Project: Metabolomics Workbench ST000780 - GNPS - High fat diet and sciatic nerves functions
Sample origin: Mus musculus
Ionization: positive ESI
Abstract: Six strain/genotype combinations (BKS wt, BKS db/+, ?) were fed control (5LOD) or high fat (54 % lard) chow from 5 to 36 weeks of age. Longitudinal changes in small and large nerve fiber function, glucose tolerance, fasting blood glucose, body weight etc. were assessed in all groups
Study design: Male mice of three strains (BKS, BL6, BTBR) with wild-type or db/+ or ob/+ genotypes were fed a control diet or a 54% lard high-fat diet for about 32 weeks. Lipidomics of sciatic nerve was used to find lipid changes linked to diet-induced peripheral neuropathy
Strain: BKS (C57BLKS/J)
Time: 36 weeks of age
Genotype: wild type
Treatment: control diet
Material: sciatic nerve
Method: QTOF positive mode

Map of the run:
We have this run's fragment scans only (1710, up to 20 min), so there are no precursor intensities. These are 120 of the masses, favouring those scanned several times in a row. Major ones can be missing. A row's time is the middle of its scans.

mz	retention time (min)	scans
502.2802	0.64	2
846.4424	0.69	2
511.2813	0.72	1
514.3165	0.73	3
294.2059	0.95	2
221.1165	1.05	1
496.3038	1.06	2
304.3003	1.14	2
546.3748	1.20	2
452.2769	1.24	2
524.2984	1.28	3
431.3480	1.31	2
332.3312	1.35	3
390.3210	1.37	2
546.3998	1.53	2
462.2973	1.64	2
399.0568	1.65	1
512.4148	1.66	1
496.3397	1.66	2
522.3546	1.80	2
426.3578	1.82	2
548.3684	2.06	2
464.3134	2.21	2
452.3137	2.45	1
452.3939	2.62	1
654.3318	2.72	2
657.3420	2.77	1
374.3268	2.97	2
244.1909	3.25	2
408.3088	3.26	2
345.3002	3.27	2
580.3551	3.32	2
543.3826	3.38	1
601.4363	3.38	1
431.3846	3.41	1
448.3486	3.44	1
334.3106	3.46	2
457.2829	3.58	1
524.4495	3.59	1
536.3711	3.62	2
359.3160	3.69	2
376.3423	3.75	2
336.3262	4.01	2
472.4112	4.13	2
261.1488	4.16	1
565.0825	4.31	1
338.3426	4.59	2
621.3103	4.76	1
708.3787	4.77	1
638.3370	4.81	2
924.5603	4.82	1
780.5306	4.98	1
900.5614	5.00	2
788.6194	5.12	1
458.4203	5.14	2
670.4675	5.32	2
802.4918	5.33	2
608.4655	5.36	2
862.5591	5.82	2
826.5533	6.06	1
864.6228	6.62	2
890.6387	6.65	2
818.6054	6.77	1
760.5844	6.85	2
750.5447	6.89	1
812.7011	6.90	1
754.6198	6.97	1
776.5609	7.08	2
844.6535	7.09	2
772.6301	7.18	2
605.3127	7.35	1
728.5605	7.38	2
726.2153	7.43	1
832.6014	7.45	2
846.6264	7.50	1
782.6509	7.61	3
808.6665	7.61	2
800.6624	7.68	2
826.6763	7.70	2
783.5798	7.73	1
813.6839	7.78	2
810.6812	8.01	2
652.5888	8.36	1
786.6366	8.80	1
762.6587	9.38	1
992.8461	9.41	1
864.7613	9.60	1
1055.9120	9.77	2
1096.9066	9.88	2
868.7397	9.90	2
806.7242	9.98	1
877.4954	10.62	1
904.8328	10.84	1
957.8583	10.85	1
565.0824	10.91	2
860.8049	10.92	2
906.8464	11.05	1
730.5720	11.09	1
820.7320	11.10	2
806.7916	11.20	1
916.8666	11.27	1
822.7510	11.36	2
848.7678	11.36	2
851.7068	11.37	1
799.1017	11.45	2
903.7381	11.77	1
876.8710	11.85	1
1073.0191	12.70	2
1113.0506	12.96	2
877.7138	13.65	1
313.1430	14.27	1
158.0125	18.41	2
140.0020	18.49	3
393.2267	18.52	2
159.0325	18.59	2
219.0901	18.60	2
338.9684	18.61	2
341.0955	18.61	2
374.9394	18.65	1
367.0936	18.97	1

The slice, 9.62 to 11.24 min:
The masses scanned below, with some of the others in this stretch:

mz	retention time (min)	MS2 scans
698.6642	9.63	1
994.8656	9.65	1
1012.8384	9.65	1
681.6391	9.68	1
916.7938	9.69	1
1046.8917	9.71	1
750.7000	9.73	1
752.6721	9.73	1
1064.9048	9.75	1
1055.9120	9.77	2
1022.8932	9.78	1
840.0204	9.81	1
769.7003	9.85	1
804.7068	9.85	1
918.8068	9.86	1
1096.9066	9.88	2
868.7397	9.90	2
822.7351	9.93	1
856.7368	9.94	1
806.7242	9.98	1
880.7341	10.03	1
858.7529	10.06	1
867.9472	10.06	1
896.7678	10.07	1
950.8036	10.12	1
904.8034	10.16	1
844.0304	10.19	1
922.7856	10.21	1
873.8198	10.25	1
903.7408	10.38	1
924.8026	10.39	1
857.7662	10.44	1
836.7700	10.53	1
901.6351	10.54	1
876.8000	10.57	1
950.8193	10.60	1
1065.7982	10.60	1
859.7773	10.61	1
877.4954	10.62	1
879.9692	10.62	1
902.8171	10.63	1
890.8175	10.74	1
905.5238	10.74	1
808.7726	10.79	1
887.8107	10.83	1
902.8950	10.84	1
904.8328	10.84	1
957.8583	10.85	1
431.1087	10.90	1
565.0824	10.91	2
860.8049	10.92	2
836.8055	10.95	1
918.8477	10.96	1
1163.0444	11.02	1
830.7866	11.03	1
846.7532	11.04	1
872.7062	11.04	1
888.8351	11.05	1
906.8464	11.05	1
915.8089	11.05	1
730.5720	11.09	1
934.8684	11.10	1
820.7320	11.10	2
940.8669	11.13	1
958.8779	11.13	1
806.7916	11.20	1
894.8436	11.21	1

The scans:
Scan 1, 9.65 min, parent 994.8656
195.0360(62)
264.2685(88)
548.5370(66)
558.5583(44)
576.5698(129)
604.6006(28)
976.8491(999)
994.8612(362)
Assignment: Likely formula C60H115NO9 ([M+H]+, ion C60H116NO9+).
Annotated peaks:
- 264.2685 C18H34N+
- 558.5583 C38H72NO+
- 576.5698 C38H74NO2+
- 976.8491 C60H114NO8+ loss of H2O
- 994.8612 precursor
Chance of each structure for C60H115NO9 [M+H]+:
- 17% CCCCCCCCCCCCCC=CC(O)C(COC1OC(CO)C(O)C(O)C1OC(=O)CCCCCCCCCCCCCCC)NC(=O)CCCCCCCCCCCCCCCCCCC (in silico)
- 4% CCCCCCCCCCCCCC=CC(O)C(COC1OC(COC(=O)CCCCCCCCCCCCCCC)C(O)C(O)C1O)NC(=O)CCCCCCCCCCCCCCCCCCC (in silico)
- 79% something else

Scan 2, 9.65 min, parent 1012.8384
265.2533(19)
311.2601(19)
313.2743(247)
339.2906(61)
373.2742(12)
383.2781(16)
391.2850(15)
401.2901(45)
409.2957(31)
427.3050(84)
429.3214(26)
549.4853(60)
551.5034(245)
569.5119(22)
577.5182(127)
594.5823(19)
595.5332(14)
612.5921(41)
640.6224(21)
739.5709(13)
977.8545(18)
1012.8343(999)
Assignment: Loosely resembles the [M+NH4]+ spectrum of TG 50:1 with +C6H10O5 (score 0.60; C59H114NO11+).

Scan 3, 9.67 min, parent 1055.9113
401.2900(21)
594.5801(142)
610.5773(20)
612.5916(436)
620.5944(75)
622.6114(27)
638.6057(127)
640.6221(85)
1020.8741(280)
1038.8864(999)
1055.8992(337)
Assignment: Tentative composition C62H123N2O10+. This ion alone may not settle the call.
Annotated peaks:
- 594.5801 C38H76NO3+
- 612.5916 C38H78NO4+
- 638.6057 C40H80NO4+
- 640.6221 C40H82NO4+
- 1038.8864 C62H120NO10+ loss of NH3

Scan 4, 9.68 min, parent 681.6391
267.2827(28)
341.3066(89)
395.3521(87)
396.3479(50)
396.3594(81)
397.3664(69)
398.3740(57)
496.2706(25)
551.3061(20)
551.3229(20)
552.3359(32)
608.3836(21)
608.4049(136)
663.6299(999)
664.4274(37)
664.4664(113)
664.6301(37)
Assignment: The ion is C43H85O5+. This ion alone may not settle the call.
Annotated peaks:
- 341.3066 C21H41O3+
- 395.3521 C25H47O3+
- 397.3664 C25H49O3+
- 663.6299 C43H83O4+ loss of H2O

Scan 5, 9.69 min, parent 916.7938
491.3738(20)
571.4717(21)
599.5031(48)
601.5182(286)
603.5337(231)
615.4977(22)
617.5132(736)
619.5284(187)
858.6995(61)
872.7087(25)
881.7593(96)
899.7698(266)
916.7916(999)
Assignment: Likely formula C57H102O7 ([M+NH4]+, ion C57H106NO7+). Class: Glycerolipids.
Annotated peaks:
- 599.5031 C39H67O4+
- 601.5182 C39H69O4+
- 603.5337 C39H71O4+
- 617.5132 C39H69O5+
- 619.5284 C39H71O5+
- 881.7593 C57H101O6+ loss of H2O + NH3
- 899.7698 C57H103O7+ loss of NH3
- 916.7916 precursor

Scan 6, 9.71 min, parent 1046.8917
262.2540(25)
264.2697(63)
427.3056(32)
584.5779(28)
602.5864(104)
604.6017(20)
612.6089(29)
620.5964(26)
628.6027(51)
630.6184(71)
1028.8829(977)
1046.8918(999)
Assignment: The ion is C64H120NO9+. This ion alone may not settle the call.
Annotated peaks:
- 264.2697 C18H34N+
- 602.5864 C40H76NO2+
- 628.6027 C42H78NO2+
- 630.6184 C42H80NO2+
- 1028.8829 C64H118NO8+ loss of H2O
- 1046.8918 precursor

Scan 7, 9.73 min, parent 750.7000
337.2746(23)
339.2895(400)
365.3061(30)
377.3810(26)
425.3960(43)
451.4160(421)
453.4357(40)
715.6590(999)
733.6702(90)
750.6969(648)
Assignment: DG 18:1_26:1, C47H88O5, [M+NH4]+; diacylglycerol by its class-specific fragments. Double-bond positions are not determined.
Annotated peaks:
- 339.2895 C21H39O3+
- 451.4160 C29H55O3+
- 715.6590 C47H87O4+ loss of H2O + NH3
- 733.6702 C47H89O5+ loss of NH3
- 750.6969 precursor

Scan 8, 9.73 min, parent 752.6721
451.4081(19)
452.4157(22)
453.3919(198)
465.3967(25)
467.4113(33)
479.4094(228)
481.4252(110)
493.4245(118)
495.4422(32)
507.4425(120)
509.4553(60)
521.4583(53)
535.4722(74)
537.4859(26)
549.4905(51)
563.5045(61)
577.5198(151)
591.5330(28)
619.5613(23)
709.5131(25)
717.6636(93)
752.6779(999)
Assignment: The ion is C46H90NO6+. Class: Glycerolipids.
Annotated peaks:
- 453.3919 C28H53O4+
- 465.3967 C29H53O4+
- 467.4113 C29H55O4+
- 479.4094 C30H55O4+
- 481.4252 C30H57O4+
- 493.4245 C31H57O4+
- 495.4422 C31H59O4+
- 507.4425 C32H59O4+
- 509.4553 C32H61O4+
- 521.4583 C33H61O4+
- 535.4722 C34H63O4+
- 537.4859 C34H65O4+
- 549.4905 C35H65O4+
- 563.5045 C36H67O4+
- 577.5198 C37H69O4+
- 591.5330 C38H71O4+
- 717.6636 C46H87NO4+•
- 752.6779 precursor

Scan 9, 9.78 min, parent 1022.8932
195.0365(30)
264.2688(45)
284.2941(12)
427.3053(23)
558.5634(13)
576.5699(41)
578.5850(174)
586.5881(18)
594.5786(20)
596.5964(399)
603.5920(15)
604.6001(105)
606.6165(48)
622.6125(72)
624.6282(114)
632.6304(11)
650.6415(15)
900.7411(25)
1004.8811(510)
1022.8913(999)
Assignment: A weak lead: HexCer 56:2;O3, C62H119NO9, [M+H]+.
Annotated peaks:
- 264.2688 C18H34N+
- 427.3053 C24H43O6+
- 576.5699 C38H74NO2+
- 578.5850 C38H76NO2+
- 596.5964 C38H78NO3+
- 604.6001 C40H78NO2+
- 606.6165 C40H80NO2+
- 622.6125 C40H80NO3+
- 624.6282 C40H82NO3+
- 1004.8811 C62H118NO8+ loss of H2O
- 1022.8913 precursor

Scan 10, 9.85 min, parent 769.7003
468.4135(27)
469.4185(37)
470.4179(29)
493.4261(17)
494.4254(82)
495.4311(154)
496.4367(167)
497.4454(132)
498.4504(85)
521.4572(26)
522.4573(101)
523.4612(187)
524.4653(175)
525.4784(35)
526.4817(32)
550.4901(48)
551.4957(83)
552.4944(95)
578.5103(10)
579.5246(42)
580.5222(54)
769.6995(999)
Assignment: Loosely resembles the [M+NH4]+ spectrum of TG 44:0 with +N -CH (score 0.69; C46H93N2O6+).

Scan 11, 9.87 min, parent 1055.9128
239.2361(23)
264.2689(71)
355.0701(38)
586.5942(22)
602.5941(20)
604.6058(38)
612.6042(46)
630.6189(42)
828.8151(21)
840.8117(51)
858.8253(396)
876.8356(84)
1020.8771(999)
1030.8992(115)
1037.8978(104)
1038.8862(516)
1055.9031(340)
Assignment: Likely formula C62H119NO10 ([M+NH4]+, ion C62H123N2O10+).
Annotated peaks:
- 264.2689 C18H34N+
- 630.6189 C42H80NO2+
- 858.8253 C56H108NO4+
- 876.8356 C56H110NO5+
- 1020.8771 C62H118NO9+ loss of H2O + NH3
- 1038.8862 C62H120NO10+ loss of NH3
Chance of each structure for C62H119NO10 [M+NH4]+:
- 22% CCCCCCCCCCCCCC=CC(O)C(COC1OC(CO)C(O)C(O)C1OC(=O)CCCCCCCCCCCCCCC)NC(=O)C(O)CCCCCCCCCCCCCCCCCCCC
- 15% CCCCCCCCCCCCCC=CC(O)C(COC1OC(CO)C(O)C(O)C1O)NC(=O)CCCCCCCCCCCCCCCCCCCCCOC(=O)CCCCCCCCCCCCCCC (in silico)
- 4% CCCCCCCCCC=CC(O)C(COC1OC(CO)C(O)C(O)C1O)NC(=O)CCCCCCCCCCCCCCCCCCCCCCCCCOC(=O)CCCCCCCCCCCCCCC
- 59% something else

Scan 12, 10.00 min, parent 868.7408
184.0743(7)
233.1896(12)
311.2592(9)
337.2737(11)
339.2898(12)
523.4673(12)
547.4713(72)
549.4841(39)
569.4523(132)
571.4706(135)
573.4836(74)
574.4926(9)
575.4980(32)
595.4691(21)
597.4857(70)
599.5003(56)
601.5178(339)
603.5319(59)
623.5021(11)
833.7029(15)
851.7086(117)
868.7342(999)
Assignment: Level 3: TG 52:6 | C55H94O6 | [M+NH4]+. Only the total of carbons and double bonds is known.
Annotated peaks:
- 547.4713 C35H63O4+
- 571.4706 C37H63O4+
- 595.4691 C39H63O4+
- 597.4857 C39H65O4+
- 599.5003 C39H67O4+
- 601.5178 C39H69O4+
- 603.5319 C39H71O4+
- 833.7029 C55H93O5+ loss of H2O + NH3
- 851.7086 C55H95O6+ loss of NH3
- 868.7342 precursor

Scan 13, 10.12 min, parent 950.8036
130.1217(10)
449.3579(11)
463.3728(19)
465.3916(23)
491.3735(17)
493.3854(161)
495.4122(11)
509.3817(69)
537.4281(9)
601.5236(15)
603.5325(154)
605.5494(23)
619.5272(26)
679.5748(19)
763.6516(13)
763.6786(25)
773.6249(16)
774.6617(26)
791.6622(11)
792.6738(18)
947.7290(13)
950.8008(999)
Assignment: Tentative composition C61H106NO6+.

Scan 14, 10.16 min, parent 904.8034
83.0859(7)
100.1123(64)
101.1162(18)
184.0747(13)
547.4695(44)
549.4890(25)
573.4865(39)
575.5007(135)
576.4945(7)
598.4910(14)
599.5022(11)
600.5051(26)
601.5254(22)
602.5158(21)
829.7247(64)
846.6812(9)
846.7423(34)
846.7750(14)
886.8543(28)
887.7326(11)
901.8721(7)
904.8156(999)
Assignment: By mass alone: 100.1123 C6H14N+, 83.0859 C6H11+.

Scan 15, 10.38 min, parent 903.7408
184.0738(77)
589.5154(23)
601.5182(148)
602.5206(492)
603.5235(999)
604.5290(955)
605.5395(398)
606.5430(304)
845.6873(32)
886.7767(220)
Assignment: The ion is C57H100NaO6+. This ion alone may not settle the call.

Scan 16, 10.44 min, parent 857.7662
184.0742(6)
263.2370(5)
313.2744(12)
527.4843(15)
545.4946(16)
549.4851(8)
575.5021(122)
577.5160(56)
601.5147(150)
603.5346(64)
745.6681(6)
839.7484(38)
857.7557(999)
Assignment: The ion is C55H101O6+. Class: Glycerolipids.
Annotated peaks:
- 313.2744 C19H37O3+
- 527.4843 C36H63O2+
- 545.4946 C36H65O3+
- 549.4851 C35H65O4+
- 575.5021 C37H67O4+
- 603.5346 C39H71O4+
- 745.6681 C48H89O5+
- 839.7484 C55H99O5+ loss of H2O
- 857.7557 precursor

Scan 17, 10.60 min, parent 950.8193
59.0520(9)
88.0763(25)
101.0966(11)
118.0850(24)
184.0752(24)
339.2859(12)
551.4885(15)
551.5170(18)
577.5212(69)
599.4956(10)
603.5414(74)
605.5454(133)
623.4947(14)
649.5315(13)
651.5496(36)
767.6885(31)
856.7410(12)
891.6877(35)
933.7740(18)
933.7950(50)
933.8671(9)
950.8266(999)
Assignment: The ion is C61H108NO6+. Class: Glycerolipids.
Annotated peaks:
- 101.0966 C6H13O+
- 184.0752 C12H10NO+
- 551.5170 C39H67O+
- 577.5212 C37H69O4+
- 623.4947 C40H65NO4+•
- 767.6885 C51H91O4+
- 856.7410 C54H98NO6+ loss of C7H10
- 933.7950 C61H105O6+ loss of NH3
- 950.8266 precursor

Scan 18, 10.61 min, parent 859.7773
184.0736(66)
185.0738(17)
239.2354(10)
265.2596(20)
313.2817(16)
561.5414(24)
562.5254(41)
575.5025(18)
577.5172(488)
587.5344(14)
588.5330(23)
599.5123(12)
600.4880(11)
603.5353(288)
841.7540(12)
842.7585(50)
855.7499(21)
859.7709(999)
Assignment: Tentative composition C55H103O6+. This ion alone may not settle the call.
Annotated peaks:
- 577.5172 C37H69O4+
- 603.5353 C39H71O4+
- 859.7709 precursor

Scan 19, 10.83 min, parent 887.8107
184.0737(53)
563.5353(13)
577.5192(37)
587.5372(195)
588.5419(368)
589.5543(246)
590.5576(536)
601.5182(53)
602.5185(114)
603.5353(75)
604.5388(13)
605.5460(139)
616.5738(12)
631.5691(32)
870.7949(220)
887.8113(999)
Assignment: Tentative composition C57H107O6+. This ion alone may not settle the call.

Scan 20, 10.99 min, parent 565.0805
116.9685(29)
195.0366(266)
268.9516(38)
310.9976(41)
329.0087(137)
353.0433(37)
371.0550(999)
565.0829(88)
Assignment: Candidate ion formulas, none certain: C27H22N2O8PS+, score 0.09.

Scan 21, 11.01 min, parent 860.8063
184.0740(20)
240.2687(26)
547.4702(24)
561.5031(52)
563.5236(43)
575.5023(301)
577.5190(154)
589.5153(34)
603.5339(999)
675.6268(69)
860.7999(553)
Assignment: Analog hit: TG O-50:2 | [M+NH4]+ | delta +26.0157 | +C2H2. Formula C55H102O5, [M+NH4]+. Treat the relationship as a lead only.
Annotated peaks:
- 240.2687 C16H34N+
- 575.5023 C37H67O4+
- 577.5190 C37H69O4+
- 603.5339 C39H71O4+
- 860.7999 precursor

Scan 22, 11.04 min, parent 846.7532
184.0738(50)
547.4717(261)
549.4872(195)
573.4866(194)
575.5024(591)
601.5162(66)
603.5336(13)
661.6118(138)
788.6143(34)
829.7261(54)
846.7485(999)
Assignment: triacylglycerol; TG 50:3; C53H96O6; [M+NH4]+. Sum composition; the individual chains are not resolved.
Annotated peaks:
- 547.4717 C35H63O4+
- 549.4872 C35H65O4+
- 573.4866 C37H65O4+
- 575.5024 C37H67O4+
- 601.5162 C39H69O4+
- 661.6118 C43H81O4+
- 829.7261 C53H97O6+ loss of NH3
- 846.7485 precursor

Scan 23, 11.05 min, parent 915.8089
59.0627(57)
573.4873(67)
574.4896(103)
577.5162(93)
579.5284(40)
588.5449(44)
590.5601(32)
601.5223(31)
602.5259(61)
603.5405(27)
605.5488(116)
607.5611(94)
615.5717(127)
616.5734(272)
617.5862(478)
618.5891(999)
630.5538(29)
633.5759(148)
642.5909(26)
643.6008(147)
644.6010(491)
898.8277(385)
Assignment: The ion is C57H107N2O6+. This ion alone may not settle the call.
Annotated peaks:
- 633.5759 C36H77N2O6+
- 644.6010 C42H78NO3+

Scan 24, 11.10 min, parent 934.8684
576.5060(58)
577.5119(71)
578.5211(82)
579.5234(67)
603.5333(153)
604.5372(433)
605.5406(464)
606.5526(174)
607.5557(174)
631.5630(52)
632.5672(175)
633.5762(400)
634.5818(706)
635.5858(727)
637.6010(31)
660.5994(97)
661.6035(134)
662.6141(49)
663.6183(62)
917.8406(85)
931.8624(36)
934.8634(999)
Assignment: Tentative composition C59H114NO6+. What was isolated is the M+2 isotope of that ion.

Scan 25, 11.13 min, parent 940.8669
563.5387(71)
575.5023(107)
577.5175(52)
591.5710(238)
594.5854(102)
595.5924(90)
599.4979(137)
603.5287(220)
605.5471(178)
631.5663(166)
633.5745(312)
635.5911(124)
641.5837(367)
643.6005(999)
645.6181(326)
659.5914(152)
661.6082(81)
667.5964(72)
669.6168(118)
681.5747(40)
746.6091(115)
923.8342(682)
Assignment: Tentative composition C61H114NO5+.
Annotated peaks:
- 563.5387 C37H71O3+
- 575.5023 C37H67O4+
- 577.5175 C37H69O4+
- 591.5710 C39H75O3+
- 594.5854 C38H76NO3+
- 631.5663 C41H75O4+
- 633.5745 C40H75NO4+•
- 641.5837 C43H77O3+
- 643.6005 C43H79O3+
- 645.6181 C43H81O3+
- 669.6168 C45H81O3+

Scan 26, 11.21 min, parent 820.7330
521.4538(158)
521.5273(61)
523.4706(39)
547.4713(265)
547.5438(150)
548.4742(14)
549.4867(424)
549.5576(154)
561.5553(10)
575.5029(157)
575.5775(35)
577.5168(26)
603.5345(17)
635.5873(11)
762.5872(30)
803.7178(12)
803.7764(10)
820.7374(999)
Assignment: Likely formula C51H94O6 ([M+NH4]+, ion C51H98NO6+). Class: Glycerolipids.
Annotated peaks:
- 521.4538 C33H61O4+
- 521.5273 C35H69O2+
- 523.4706 C33H63O4+
- 547.4713 C35H63O4+
- 547.5438 C37H71O2+
- 549.4867 C35H65O4+
- 575.5029 C37H67O4+
- 575.5775 C39H75O2+
- 577.5168 C37H69O4+
- 603.5345 C39H71O4+
- 820.7374 precursor

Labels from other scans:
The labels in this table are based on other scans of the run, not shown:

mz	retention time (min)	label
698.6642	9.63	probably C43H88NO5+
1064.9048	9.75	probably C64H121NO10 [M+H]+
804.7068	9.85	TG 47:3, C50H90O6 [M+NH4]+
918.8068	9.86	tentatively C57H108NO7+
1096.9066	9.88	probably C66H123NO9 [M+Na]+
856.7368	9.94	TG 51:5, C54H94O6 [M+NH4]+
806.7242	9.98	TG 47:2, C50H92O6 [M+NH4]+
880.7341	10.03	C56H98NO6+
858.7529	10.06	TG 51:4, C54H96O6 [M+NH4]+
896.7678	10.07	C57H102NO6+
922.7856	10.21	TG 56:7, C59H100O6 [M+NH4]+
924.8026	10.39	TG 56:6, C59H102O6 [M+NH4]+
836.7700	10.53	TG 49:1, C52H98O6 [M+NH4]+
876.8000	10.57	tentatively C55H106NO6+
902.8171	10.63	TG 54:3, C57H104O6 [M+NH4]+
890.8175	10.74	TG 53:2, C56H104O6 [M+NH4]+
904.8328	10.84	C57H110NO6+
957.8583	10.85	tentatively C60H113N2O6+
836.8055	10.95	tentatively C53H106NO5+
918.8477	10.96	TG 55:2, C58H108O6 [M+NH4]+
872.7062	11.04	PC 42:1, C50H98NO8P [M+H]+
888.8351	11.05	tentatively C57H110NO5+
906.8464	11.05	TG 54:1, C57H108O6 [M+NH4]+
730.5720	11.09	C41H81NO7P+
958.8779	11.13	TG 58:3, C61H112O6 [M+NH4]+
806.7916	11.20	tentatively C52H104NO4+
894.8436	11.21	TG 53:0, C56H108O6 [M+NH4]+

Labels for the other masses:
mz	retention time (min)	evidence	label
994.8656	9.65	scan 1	probably C60H115NO9 [M+H]+
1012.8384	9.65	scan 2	not assigned
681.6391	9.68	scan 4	probably C43H85O5+
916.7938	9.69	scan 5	probably C57H102O7 [M+NH4]+
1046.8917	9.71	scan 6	probably C64H120NO9+
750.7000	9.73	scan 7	DG 18:1_26:1, C47H88O5 [M+NH4]+
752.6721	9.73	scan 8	C46H90NO6+
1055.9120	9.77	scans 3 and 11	probably C62H119NO10 [M+NH4]+
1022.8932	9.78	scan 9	tentatively HexCer 56:2;O3, C62H119NO9 [M+H]+
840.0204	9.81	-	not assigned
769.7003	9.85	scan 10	not assigned
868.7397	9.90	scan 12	TG 52:6, C55H94O6 [M+NH4]+
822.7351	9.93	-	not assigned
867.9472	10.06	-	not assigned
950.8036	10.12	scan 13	perhaps an isotope peak of C61H106NO6+
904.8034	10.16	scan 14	not assigned
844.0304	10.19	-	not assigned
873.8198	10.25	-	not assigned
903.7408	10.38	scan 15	probably C57H100NaO6+
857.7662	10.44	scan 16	C55H101O6+
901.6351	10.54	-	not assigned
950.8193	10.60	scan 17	C61H108NO6+
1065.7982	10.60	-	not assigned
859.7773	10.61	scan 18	tentatively C55H103O6+
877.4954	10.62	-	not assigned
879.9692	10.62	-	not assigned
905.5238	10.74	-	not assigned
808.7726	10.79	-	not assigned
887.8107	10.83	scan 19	tentatively C57H107O6+
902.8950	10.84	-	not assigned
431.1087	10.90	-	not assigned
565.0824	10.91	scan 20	not assigned
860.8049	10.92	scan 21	probably C55H102O5 [M+NH4]+
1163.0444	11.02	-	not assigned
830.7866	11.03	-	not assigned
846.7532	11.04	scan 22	TG 50:3, C53H96O6 [M+NH4]+
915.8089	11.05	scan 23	probably C57H107N2O6+
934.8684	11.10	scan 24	perhaps an isotope peak of C59H114NO6+
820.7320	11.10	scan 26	probably C51H94O6 [M+NH4]+
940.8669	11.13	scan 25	tentatively C61H114NO5+